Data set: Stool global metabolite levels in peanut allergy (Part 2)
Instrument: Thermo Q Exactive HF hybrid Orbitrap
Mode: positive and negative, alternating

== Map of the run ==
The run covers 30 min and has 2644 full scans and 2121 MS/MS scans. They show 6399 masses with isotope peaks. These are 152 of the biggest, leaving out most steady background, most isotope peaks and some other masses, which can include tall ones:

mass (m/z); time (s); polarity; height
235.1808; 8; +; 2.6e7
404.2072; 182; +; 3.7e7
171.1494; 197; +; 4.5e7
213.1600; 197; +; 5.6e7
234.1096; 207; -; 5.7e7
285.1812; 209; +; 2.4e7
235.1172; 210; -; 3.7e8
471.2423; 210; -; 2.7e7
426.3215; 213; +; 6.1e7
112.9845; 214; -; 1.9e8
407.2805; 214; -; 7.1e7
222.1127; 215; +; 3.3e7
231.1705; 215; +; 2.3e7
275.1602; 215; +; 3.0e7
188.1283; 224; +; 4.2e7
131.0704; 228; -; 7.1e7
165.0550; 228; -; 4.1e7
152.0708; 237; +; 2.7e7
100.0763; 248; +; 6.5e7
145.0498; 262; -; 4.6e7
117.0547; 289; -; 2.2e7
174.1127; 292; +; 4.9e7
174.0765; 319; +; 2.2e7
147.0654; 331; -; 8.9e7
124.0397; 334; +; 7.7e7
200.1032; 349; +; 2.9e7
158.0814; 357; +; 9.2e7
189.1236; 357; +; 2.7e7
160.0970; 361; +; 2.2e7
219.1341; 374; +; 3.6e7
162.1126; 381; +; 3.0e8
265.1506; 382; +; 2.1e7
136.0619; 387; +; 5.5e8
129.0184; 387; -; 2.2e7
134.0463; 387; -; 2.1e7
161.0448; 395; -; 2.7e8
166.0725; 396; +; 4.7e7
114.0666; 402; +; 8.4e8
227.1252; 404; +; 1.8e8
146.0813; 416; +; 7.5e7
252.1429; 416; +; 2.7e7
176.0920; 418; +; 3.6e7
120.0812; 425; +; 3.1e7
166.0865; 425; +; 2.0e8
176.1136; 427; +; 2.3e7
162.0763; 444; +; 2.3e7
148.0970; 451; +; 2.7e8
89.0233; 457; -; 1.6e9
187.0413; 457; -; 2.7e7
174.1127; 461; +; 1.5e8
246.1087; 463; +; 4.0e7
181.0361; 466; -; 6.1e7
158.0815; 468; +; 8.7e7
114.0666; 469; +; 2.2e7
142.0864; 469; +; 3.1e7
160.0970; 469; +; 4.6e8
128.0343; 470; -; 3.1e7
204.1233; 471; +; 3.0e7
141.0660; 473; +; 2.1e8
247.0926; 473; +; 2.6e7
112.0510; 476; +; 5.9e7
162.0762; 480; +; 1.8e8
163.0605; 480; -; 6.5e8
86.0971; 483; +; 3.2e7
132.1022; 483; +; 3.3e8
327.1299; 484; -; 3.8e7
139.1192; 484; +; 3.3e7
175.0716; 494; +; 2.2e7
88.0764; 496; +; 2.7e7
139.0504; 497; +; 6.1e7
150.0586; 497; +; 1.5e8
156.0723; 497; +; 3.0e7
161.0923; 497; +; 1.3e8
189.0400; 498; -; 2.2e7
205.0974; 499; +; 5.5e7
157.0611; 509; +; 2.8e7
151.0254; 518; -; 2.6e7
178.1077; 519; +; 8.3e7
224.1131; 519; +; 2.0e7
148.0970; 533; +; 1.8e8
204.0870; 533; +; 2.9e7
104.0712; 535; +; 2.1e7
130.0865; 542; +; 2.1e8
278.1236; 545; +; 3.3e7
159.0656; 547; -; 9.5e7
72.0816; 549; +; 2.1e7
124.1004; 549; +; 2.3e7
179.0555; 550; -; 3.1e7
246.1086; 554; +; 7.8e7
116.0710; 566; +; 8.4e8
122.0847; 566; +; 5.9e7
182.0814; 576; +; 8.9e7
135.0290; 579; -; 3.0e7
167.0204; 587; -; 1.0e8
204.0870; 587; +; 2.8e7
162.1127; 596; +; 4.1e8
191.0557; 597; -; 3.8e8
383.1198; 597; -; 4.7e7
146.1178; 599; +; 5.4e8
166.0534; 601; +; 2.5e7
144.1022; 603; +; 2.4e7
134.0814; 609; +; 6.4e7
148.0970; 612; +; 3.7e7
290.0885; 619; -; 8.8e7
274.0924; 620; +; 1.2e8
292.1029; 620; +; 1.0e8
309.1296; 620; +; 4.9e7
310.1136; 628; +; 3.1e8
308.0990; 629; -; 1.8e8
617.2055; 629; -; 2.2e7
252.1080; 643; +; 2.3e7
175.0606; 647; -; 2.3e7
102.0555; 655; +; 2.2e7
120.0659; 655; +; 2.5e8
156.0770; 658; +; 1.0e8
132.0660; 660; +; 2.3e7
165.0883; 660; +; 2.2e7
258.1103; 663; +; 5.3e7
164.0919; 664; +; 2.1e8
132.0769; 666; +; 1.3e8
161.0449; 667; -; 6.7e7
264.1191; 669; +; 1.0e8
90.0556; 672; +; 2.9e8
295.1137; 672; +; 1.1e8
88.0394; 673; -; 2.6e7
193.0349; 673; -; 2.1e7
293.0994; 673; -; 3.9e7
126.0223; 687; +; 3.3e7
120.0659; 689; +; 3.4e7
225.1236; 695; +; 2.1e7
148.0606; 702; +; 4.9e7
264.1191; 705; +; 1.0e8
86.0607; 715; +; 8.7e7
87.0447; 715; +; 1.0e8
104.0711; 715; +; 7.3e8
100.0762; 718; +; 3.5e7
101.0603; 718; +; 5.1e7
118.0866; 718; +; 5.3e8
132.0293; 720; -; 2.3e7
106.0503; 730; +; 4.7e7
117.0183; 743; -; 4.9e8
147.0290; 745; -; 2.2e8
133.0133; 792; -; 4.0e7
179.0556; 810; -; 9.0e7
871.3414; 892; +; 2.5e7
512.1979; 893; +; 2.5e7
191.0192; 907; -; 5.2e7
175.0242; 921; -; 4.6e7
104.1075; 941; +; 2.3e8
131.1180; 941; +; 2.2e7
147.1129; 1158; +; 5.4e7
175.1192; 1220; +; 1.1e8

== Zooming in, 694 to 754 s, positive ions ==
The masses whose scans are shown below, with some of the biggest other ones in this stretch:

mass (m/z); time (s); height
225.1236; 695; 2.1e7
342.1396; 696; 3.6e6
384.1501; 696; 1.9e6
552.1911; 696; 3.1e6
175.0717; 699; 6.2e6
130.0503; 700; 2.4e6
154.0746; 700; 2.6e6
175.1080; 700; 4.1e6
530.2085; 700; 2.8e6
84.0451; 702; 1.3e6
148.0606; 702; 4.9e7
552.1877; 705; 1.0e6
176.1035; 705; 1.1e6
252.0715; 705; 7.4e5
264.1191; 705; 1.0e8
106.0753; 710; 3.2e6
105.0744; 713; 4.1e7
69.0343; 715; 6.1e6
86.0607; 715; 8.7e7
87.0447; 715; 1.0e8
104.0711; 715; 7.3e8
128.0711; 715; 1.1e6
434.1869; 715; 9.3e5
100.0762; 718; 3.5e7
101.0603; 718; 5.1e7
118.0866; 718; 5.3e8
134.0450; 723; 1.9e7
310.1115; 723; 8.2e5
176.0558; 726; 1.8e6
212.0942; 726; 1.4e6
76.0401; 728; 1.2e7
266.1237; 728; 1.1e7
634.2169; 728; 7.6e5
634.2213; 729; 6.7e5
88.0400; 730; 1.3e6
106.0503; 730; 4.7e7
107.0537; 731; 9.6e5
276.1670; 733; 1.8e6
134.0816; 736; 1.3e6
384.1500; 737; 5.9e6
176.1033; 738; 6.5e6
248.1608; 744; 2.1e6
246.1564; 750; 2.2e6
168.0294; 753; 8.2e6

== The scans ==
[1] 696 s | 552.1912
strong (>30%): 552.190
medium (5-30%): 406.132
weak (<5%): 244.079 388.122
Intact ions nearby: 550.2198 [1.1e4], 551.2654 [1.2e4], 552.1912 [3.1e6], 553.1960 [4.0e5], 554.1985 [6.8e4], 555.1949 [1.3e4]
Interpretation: Likely Glycan A-Trisaccharide, CC(=O)NC1C(OC2C(O)C(CO)OC(O)C2OC2OC(C)C(O)C(O)C2O)OC(CO)C(O)C1O or a close isomer (C20H35NO15, [M+Na]+).
Chance of each structure for C20H35NO15 [M+Na]+: Glycan A-Trisaccharide, CC(=O)NC1C(OC2C(O)C(CO)OC(O)C2OC2OC(C)C(O)C(O)C2O)OC(CO)C(O)C1O (0.24) | Glycan Le-A Trisaccharide, CC(=O)NC1C(O)OC(CO)C(OC2OC(C)C(O)C(O)C2O)C1OC1OC(CO)C(O)C(O)C1O (0.15) | CC(=O)NC1C(O)OC(CO)C(OC2OC(CO)C(O)C(OC3OC(C)C(O)C(O)C3O)C2O)C1O (0.12) | CC(=O)NC1C(O)OC(COC2OC(C)C(O)C(O)C2O)C(O)C1OC1OC(CO)C(O)C(O)C1O (0.08) | 3-deoxy-Gal-(1->3)-Gal-(1->4)-Glc-NHAc, CC(=O)NC1OC(CO)C(OC2OC(CO)C(O)C(OC3OC(CO)C(O)CC3O)C2O)C(O)C1O (0.05) | something else (0.36)
Peak assignments: 388.122: C14H23NNaO10+ | 406.132: C14H25NNaO11+ | 552.190: precursor

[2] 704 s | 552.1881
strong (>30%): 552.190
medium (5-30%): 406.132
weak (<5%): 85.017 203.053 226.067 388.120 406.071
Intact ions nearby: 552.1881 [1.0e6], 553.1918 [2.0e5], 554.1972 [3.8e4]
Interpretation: Best ion formula, uncertain: C20H35NNaO15+.
Chance of each structure for C20H35NO15 [M+Na]+: Glycan Le-X Trisaccharide, CC(=O)NC1C(O)OC(CO)C(OC2OC(CO)C(O)C(O)C2O)C1OC1OC(C)C(O)C(O)C1O (0.13) | something else (0.87)
Peak assignments: 388.120: C14H23NNaO10+ | 406.132: C14H25NNaO11+ | 552.190: precursor

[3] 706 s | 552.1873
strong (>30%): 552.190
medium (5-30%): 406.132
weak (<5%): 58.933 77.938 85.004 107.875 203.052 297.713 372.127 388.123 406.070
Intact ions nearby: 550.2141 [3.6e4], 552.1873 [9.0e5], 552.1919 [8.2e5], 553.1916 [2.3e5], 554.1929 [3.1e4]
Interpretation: Best ion formula, uncertain: C20H35NNaO15+.
Chance of each structure for C20H35NO15 [M+Na]+: Glycan Le-X Trisaccharide, CC(=O)NC1C(O)OC(CO)C(OC2OC(CO)C(O)C(O)C2O)C1OC1OC(C)C(O)C(O)C1O (0.13) | something else (0.87)
Peak assignments: 388.123: C14H23NNaO10+ | 406.132: C14H25NNaO11+ | 552.190: precursor

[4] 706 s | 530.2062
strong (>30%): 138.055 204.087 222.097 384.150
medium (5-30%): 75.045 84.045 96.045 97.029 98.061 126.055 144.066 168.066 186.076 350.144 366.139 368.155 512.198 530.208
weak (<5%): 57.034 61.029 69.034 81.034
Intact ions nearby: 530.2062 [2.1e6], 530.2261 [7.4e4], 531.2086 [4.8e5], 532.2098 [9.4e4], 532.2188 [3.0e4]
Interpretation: Elutes with scan 1, and the two masses fit one molecule, C20H35NO15, as [M+Na]+ there and [M+H]+ here. That would make the ion C20H36NO15+.
Chance of each structure for C20H35NO15 [M+H]+: Glycan Le-X Trisaccharide, CC(=O)NC1C(O)OC(CO)C(OC2OC(CO)C(O)C(O)C2O)C1OC1OC(C)C(O)C(O)C1O (0.10) | globo-H, CC(=O)NC1C(O)OC(CO)C(O)C1OC1OC(CO)C(O)C(O)C1OC1OC(C)C(O)C(O)C1O (0.07) | Lewis X Trisaccharide, CC(=O)NC(C=O)C(OC1OC(C)C(O)C(O)C1O)C(OC1OC(CO)C(O)C(O)C1O)C(O)CO (0.05) | Glycan Le-A Trisaccharide, CC(=O)NC1C(O)OC(CO)C(OC2OC(C)C(O)C(O)C2O)C1OC1OC(CO)C(O)C(O)C1O (0.04) | CC(=O)NC(C=O)C(OC1OC(CO)C(O)C(O)C1O)C(OC1OC(C)C(O)C(O)C1O)C(O)CO (0.03) | something else (0.71)
Peak assignments: 69.034: C4H5O+ | 75.045: C3H7O2+ | 81.034: C5H5O+ | 84.045: C4H6NO+ | 96.045: C5H6NO+ | 97.029: C5H5O2+ | 98.061: C5H8NO+ | 126.055: C6H8NO2+ | 138.055: C7H8NO2+ | 144.066: C6H10NO3+ | 168.066: C8H10NO3+ | 186.076: C8H12NO4+ | 204.087: C8H14NO5+ | 222.097: C8H16NO6+ | 350.144: C14H24NO9+ | 366.139: C14H24NO10+ | 368.155: C14H26NO10+ | 384.150: C14H26NO11+ | 512.198: C20H34NO14+ (H2O lost) | 530.208: precursor

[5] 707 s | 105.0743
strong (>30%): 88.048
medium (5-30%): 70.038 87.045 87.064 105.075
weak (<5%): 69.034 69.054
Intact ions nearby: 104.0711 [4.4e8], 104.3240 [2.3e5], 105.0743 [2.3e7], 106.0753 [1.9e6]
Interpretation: Neutral losses: NH3 to 88.048, H2O to 87.064, H2O + NH3 to 70.038.

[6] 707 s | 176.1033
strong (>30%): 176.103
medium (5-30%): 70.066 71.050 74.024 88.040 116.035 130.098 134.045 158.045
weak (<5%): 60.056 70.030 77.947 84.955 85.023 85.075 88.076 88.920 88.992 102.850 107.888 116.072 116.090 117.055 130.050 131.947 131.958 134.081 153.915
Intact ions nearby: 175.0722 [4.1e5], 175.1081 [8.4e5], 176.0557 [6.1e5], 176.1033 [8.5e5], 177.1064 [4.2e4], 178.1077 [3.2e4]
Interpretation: Ion C6H14N3O3+, likely [M+H]+ of C6H13N3O3; structure open.
Chance of each structure for C6H13N3O3 [M+H]+: 5-Guanidino-2-hydroxypentanoic acid, N=C(N)NCCCC(O)C(=O)O (0.41) | something else (0.59)
Peak assignments: 70.030: C3H4NO+ | 70.066: C4H8N+ | 71.050: C4H7O+ | 74.024: C2H4NO2+ | 88.040: C3H6NO2+ (C3H8N2O lost) | 116.035: C4H6NO3+ (C2H8N2 lost) | 117.055: C5H9O3+ (CH5N3 lost) | 130.050: C5H8NO3+ (CH6N2 lost) | 130.098: C5H12N3O+ (CH2O2 lost) | 134.081: C5H12NO3+ (CH2N2 lost) | 176.103: precursor

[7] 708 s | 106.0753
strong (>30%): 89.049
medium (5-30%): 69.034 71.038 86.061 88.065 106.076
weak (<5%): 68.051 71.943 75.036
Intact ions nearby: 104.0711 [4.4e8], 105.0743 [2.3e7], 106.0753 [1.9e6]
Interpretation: Neutral losses: NH3 to 89.049, H2O to 88.065, H2O + NH3 to 71.038.

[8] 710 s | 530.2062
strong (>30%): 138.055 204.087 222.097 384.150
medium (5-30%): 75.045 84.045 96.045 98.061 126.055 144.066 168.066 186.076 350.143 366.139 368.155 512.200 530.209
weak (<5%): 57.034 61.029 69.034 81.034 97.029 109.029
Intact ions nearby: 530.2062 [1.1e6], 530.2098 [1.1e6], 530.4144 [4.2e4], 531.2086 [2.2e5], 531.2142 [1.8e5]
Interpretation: This mass peaks at the same time as that of scan 1, and together they fit one molecule, C20H35NO15, as [M+Na]+ there and [M+H]+ here. So this ion is probably C20H36NO15+.
Chance of each structure for C20H35NO15 [M+H]+: Glycan Le-X Trisaccharide, CC(=O)NC1C(O)OC(CO)C(OC2OC(CO)C(O)C(O)C2O)C1OC1OC(C)C(O)C(O)C1O (0.10) | globo-H, CC(=O)NC1C(O)OC(CO)C(O)C1OC1OC(CO)C(O)C(O)C1OC1OC(C)C(O)C(O)C1O (0.07) | Lewis X Trisaccharide, CC(=O)NC(C=O)C(OC1OC(C)C(O)C(O)C1O)C(OC1OC(CO)C(O)C(O)C1O)C(O)CO (0.05) | Glycan Le-A Trisaccharide, CC(=O)NC1C(O)OC(CO)C(OC2OC(C)C(O)C(O)C2O)C1OC1OC(CO)C(O)C(O)C1O (0.04) | CC(=O)NC(C=O)C(OC1OC(CO)C(O)C(O)C1O)C(OC1OC(C)C(O)C(O)C1O)C(O)CO (0.03) | something else (0.71)
Peak assignments: 75.045: C3H7O2+ | 84.045: C4H6NO+ | 96.045: C5H6NO+ | 97.029: C5H5O2+ | 98.061: C5H8NO+ | 126.055: C6H8NO2+ | 138.055: C7H8NO2+ | 144.066: C6H10NO3+ | 168.066: C8H10NO3+ | 186.076: C8H12NO4+ | 204.087: C8H14NO5+ | 222.097: C8H16NO6+ | 350.143: C14H24NO9+ | 366.139: C14H24NO10+ | 368.155: C14H26NO10+ | 384.150: C14H26NO11+ | 512.200: C20H34NO14+ (H2O lost) | 530.209: precursor

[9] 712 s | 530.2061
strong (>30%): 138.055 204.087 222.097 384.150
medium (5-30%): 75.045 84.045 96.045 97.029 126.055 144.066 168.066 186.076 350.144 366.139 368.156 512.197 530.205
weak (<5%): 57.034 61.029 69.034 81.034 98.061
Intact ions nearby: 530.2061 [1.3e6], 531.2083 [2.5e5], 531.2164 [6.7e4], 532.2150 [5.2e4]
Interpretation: This mass peaks at the same time as that of scan 1, and the two masses fit one molecule, C20H35NO15, as [M+Na]+ there and [M+H]+ here. That would make the ion C20H36NO15+.
Chance of each structure for C20H35NO15 [M+H]+: Glycan Le-X Trisaccharide, CC(=O)NC1C(O)OC(CO)C(OC2OC(CO)C(O)C(O)C2O)C1OC1OC(C)C(O)C(O)C1O (0.10) | globo-H, CC(=O)NC1C(O)OC(CO)C(O)C1OC1OC(CO)C(O)C(O)C1OC1OC(C)C(O)C(O)C1O (0.07) | Lewis X Trisaccharide, CC(=O)NC(C=O)C(OC1OC(C)C(O)C(O)C1O)C(OC1OC(CO)C(O)C(O)C1O)C(O)CO (0.05) | Glycan Le-A Trisaccharide, CC(=O)NC1C(O)OC(CO)C(OC2OC(C)C(O)C(O)C2O)C1OC1OC(CO)C(O)C(O)C1O (0.04) | CC(=O)NC(C=O)C(OC1OC(CO)C(O)C(O)C1O)C(OC1OC(C)C(O)C(O)C1O)C(O)CO (0.03) | something else (0.71)
Peak assignments: 75.045: C3H7O2+ | 84.045: C4H6NO+ | 96.045: C5H6NO+ | 97.029: C5H5O2+ | 98.061: C5H8NO+ | 126.055: C6H8NO2+ | 138.055: C7H8NO2+ | 144.066: C6H10NO3+ | 168.066: C8H10NO3+ | 186.076: C8H12NO4+ | 204.087: C8H14NO5+ | 222.097: C8H16NO6+ | 350.144: C14H24NO9+ | 366.139: C14H24NO10+ | 368.156: C14H26NO10+ | 384.150: C14H26NO11+ | 512.197: C20H34NO14+ (H2O lost) | 530.205: precursor

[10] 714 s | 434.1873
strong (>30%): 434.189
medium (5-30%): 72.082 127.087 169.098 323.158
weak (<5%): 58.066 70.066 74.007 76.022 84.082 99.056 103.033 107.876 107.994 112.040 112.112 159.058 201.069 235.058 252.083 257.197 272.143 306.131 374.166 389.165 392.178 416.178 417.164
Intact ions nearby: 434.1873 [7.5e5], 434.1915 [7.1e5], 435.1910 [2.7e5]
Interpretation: Ion C17H32N5O4S2+, likely [M+H]+ of C17H31N5O4S2; structure open.
Peak assignments: 58.066: C3H8N+ | 70.066: C4H8N+ | 72.082: C4H10N+ | 74.007: C2H4NS+ | 76.022: C2H6NS+ | 84.082: C5H10N+ | 99.056: C4H7N2O+ | 103.033: C3H7N2S+ | 107.994: C2H6NS2+ | 112.040: C5H6NO2+ | 112.112: C7H14N+ | 127.087: C6H11N2O+ | 159.058: C6H11N2OS+ | 169.098: C8H13N2O2+ | 252.083: C8H18N3O2S2+ | 257.197: C12H25N4O2+ | 272.143: C12H22N3O2S+ | 306.131: C12H24N3O2S2+ | 323.158: C12H27N4O2S2+ | 392.178: C15H30N5O3S2+ (C2H2O lost) | 416.178: C17H30N5O3S2+ (H2O lost) | 417.164: C17H29N4O4S2+ (NH3 lost) | 434.189: precursor

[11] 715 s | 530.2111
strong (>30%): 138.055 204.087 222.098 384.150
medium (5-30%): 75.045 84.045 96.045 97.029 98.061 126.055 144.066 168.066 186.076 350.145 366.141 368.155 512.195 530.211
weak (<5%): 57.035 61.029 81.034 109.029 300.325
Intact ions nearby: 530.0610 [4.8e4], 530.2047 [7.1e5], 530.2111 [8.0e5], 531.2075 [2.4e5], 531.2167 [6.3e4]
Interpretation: This mass peaks at the same time as that of scan 1, and the two masses fit one molecule, C20H35NO15, as [M+Na]+ there and [M+H]+ here. So this ion is probably C20H36NO15+.
Chance of each structure for C20H35NO15 [M+H]+: Glycan Le-X Trisaccharide, CC(=O)NC1C(O)OC(CO)C(OC2OC(CO)C(O)C(O)C2O)C1OC1OC(C)C(O)C(O)C1O (0.10) | globo-H, CC(=O)NC1C(O)OC(CO)C(O)C1OC1OC(CO)C(O)C(O)C1OC1OC(C)C(O)C(O)C1O (0.07) | Lewis X Trisaccharide, CC(=O)NC(C=O)C(OC1OC(C)C(O)C(O)C1O)C(OC1OC(CO)C(O)C(O)C1O)C(O)CO (0.05) | Glycan Le-A Trisaccharide, CC(=O)NC1C(O)OC(CO)C(OC2OC(C)C(O)C(O)C2O)C1OC1OC(CO)C(O)C(O)C1O (0.04) | CC(=O)NC(C=O)C(OC1OC(CO)C(O)C(O)C1O)C(OC1OC(C)C(O)C(O)C1O)C(O)CO (0.03) | something else (0.71)
Peak assignments: 75.045: C3H7O2+ | 84.045: C4H6NO+ | 96.045: C5H6NO+ | 97.029: C5H5O2+ | 98.061: C5H8NO+ | 126.055: C6H8NO2+ | 138.055: C7H8NO2+ | 144.066: C6H10NO3+ | 168.066: C8H10NO3+ | 186.076: C8H12NO4+ | 204.087: C8H14NO5+ | 222.098: C8H16NO6+ | 350.145: C14H24NO9+ | 366.141: C14H24NO10+ | 368.155: C14H26NO10+ | 384.150: C14H26NO11+ | 512.195: C20H34NO14+ (H2O lost) | 530.211: precursor

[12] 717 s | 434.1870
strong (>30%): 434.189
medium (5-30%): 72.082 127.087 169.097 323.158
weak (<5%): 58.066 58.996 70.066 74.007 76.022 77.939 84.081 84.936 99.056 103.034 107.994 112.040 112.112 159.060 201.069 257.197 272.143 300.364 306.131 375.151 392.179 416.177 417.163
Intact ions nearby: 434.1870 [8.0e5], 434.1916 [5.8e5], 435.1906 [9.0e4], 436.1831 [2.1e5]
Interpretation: Ion C17H32N5O4S2+, likely [M+H]+ of C17H31N5O4S2; structure open.
Peak assignments: 58.066: C3H8N+ | 58.996: C2H3S+ | 70.066: C4H8N+ | 72.082: C4H10N+ | 74.007: C2H4NS+ | 76.022: C2H6NS+ | 84.081: C5H10N+ | 99.056: C4H7N2O+ | 107.994: C2H6NS2+ | 112.040: C5H6NO2+ | 112.112: C7H14N+ | 127.087: C6H11N2O+ | 169.097: C8H13N2O2+ | 257.197: C12H25N4O2+ | 272.143: C12H22N3O2S+ | 306.131: C12H24N3O2S2+ | 323.158: C12H27N4O2S2+ | 375.151: C15H27N4O3S2+ (C2H5NO lost) | 392.179: C15H30N5O3S2+ (C2H2O lost) | 416.177: C17H30N5O3S2+ (H2O lost) | 417.163: C17H29N4O4S2+ (NH3 lost) | 434.189: precursor

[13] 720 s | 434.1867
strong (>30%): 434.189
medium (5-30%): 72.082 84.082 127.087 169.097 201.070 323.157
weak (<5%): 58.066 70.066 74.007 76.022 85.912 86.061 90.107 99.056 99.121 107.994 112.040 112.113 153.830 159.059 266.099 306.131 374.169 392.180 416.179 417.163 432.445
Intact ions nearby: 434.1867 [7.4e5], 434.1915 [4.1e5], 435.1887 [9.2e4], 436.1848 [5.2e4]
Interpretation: Best ion formula, uncertain: C17H32N5O4S2+.
Peak assignments: 58.066: C3H8N+ | 70.066: C4H8N+ | 72.082: C4H10N+ | 74.007: C2H4NS+ | 76.022: C2H6NS+ | 84.082: C5H10N+ | 86.061: C4H8NO+ | 99.056: C4H7N2O+ | 107.994: C2H6NS2+ | 112.040: C5H6NO2+ | 112.113: C7H14N+ | 127.087: C6H11N2O+ | 159.059: C6H11N2OS+ | 169.097: C8H13N2O2+ | 266.099: C9H20N3O2S2+ | 306.131: C12H24N3O2S2+ | 323.157: C12H27N4O2S2+ | 374.169: C15H28N5O2S2+ (C2H4O2 lost) | 392.180: C15H30N5O3S2+ (C2H2O lost) | 416.179: C17H30N5O3S2+ (H2O lost) | 417.163: C17H29N4O4S2+ (NH3 lost) | 434.189: precursor

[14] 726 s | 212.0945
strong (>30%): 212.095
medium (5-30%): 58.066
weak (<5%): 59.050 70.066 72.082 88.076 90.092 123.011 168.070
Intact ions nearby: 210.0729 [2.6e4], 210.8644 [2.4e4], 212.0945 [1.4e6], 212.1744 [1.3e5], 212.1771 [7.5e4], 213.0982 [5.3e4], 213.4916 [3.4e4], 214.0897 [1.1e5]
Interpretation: The ion is C7H18NO4S+. Likely class: Organic sulfonic acids and derivatives.
Peak assignments: 58.066: C3H8N+ | 59.050: C3H7O+ | 70.066: C4H8N+ | 72.082: C4H10N+ | 88.076: C4H10NO+ | 90.092: C4H12NO+ | 123.011: C3H7O3S+ (C4H11NO lost) | 168.070: C5H14NO3S+ (C2H4O lost) | 212.095: precursor

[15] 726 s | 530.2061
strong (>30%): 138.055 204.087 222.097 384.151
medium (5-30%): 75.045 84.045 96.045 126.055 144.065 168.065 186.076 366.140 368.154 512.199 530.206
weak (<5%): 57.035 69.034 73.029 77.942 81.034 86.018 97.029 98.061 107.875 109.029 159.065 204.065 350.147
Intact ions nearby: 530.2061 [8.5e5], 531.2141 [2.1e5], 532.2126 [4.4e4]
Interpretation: This mass peaks at the same time as that of scan 1, and together they fit one molecule, C20H35NO15, as [M+Na]+ there and [M+H]+ here. That would make the ion C20H36NO15+.
Chance of each structure for C20H35NO15 [M+H]+: Glycan Le-X Trisaccharide, CC(=O)NC1C(O)OC(CO)C(OC2OC(CO)C(O)C(O)C2O)C1OC1OC(C)C(O)C(O)C1O (0.10) | globo-H, CC(=O)NC1C(O)OC(CO)C(O)C1OC1OC(CO)C(O)C(O)C1OC1OC(C)C(O)C(O)C1O (0.07) | Lewis X Trisaccharide, CC(=O)NC(C=O)C(OC1OC(C)C(O)C(O)C1O)C(OC1OC(CO)C(O)C(O)C1O)C(O)CO (0.05) | Glycan Le-A Trisaccharide, CC(=O)NC1C(O)OC(CO)C(OC2OC(C)C(O)C(O)C2O)C1OC1OC(CO)C(O)C(O)C1O (0.04) | CC(=O)NC(C=O)C(OC1OC(CO)C(O)C(O)C1O)C(OC1OC(C)C(O)C(O)C1O)C(O)CO (0.03) | something else (0.71)
Peak assignments: 75.045: C3H7O2+ | 84.045: C4H6NO+ | 96.045: C5H6NO+ | 126.055: C6H8NO2+ | 138.055: C7H8NO2+ | 144.065: C6H10NO3+ | 168.065: C8H10NO3+ | 186.076: C8H12NO4+ | 204.065: C11H10NO3+ | 204.087: C8H14NO5+ | 222.097: C8H16NO6+ | 366.140: C14H24NO10+ | 384.151: C14H26NO11+ | 512.199: C20H34NO14+ (H2O lost) | 530.206: precursor

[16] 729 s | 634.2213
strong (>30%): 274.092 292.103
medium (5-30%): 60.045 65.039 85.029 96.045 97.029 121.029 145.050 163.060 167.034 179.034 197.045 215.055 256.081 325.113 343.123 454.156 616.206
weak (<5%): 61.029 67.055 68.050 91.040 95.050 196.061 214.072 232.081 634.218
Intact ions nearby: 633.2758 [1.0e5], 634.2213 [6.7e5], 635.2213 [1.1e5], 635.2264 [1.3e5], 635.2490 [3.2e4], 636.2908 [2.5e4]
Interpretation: Ion C23H40NO19+, likely [M+H]+ of C23H39NO19; structure open.
Peak assignments: 60.045: C2H6NO+ | 65.039: C5H5+ | 67.055: C5H7+ | 85.029: C4H5O2+ | 91.040: C3H7O3+ | 96.045: C5H6NO+ | 97.029: C5H5O2+ | 121.029: C7H5O2+ | 145.050: C6H9O4+ | 163.060: C6H11O5+ | 167.034: C8H7O4+ | 179.034: C9H7O4+ | 196.061: C9H10NO4+ | 197.045: C9H9O5+ | 215.055: C9H11O6+ | 232.081: C9H14NO6+ | 256.081: C11H14NO6+ | 274.092: C11H16NO7+ | 292.103: C11H18NO8+ | 325.113: C12H21O10+ | 343.123: C12H23O11+ | 454.156: C17H28NO13+ | 616.206: C23H38NO18+ (H2O lost) | 634.218: precursor

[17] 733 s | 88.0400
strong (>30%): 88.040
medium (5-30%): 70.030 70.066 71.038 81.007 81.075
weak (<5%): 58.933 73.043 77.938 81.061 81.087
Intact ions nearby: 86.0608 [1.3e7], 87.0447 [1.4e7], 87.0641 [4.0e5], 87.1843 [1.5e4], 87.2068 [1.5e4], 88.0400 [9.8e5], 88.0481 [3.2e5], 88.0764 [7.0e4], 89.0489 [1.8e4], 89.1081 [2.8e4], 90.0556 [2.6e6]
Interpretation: Neutral losses: H2O to 70.030. Fragments with one fitting formula: 70.030 C3H4NO+.

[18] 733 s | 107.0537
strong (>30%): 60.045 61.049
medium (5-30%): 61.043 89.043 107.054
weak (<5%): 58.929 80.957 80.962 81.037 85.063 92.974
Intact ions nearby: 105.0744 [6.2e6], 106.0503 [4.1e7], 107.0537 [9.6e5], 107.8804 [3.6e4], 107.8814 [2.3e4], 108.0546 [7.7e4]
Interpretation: Best ion formula, uncertain: C3H8NO3+. What was isolated is the M+1 isotope of that ion.

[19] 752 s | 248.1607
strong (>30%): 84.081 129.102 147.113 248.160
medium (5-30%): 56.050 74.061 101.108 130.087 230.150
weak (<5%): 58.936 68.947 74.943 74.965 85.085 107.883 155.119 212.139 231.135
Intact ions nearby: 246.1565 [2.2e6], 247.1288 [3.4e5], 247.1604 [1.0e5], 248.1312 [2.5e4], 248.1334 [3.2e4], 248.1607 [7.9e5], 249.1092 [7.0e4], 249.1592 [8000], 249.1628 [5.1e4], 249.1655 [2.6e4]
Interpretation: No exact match. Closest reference: Lysyl-serine, NCCCCC(N)C(=O)NC(CO)C(=O)O ([M+H]+ 234.1448), shifted by +14.0157 (+CH2). Formula C10H21N3O4, [M+H]+. Suggests one more CH2 (methylated form or homolog). The formula is firmer than the structure.
Peak assignments: 56.050: C3H6N+ | 84.081: C5H10N+ | 101.108: C5H13N2+ | 129.102: C6H13N2O+ | 130.087: C6H12NO2+ | 147.113: C6H15N2O2+ | 230.150: C10H20N3O3+ (H2O lost) | 231.135: C10H19N2O4+ (NH3 lost) | 248.160: precursor

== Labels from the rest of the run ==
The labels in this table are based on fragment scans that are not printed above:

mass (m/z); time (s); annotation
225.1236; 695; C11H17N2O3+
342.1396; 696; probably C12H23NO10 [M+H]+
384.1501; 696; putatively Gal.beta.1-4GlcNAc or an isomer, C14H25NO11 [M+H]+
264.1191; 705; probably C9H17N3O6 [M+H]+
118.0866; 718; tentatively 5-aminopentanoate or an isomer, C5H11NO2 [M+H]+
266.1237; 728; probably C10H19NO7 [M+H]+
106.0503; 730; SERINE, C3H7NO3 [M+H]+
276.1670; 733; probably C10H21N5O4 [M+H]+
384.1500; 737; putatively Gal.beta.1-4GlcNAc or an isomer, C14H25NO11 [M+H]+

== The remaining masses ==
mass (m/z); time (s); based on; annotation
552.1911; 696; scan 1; likely Glycan A-Trisaccharide or an isomer, C20H35NO15 [M+Na]+
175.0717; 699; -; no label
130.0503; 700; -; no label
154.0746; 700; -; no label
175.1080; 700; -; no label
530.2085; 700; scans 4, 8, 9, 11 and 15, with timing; probably [M+H]+ of the molecule that gives 552.1911 (likely Glycan A-Trisaccharide or an isomer)
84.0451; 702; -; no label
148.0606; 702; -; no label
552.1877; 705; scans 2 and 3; tentatively C20H35NNaO15+
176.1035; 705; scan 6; probably C6H13N3O3 [M+H]+
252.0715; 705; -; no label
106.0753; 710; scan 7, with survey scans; probably an isotope peak of 104.0711
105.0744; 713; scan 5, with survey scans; probably an isotope peak of 104.0711
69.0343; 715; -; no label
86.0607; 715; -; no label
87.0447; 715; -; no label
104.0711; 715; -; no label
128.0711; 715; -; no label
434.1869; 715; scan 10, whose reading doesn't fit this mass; no label
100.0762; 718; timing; probably [M+H-H2O]+ of the molecule that gives 118.0866 (tentatively 5-aminopentanoate or an isomer)
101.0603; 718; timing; probably [M+H-NH3]+ of the molecule that gives 118.0866 (tentatively 5-aminopentanoate or an isomer)
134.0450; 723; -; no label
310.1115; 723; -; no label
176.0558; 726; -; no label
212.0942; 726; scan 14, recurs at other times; C7H18NO4S+ (perhaps background, or a peak's tail)
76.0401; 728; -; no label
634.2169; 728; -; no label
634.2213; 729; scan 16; probably C23H39NO19 [M+H]+
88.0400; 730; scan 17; no label
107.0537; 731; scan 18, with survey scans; probably an isotope peak of 106.0503
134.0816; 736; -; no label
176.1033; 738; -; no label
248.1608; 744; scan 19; probably C10H21N3O4 [M+H]+
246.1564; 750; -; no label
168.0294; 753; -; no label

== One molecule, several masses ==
- At 696 s, 2 masses probably come from one molecule, likely Glycan A-Trisaccharide or an isomer (C20H35NO15): 552.1911 [M+Na]+ and 530.2085 [M+H]+.
- At 718 s, 3 masses probably come from one molecule, tentatively 5-aminopentanoate or an isomer (C5H11NO2): 118.0866 [M+H]+, 100.0762 [M+H-H2O]+ and 101.0603 [M+H-NH3]+.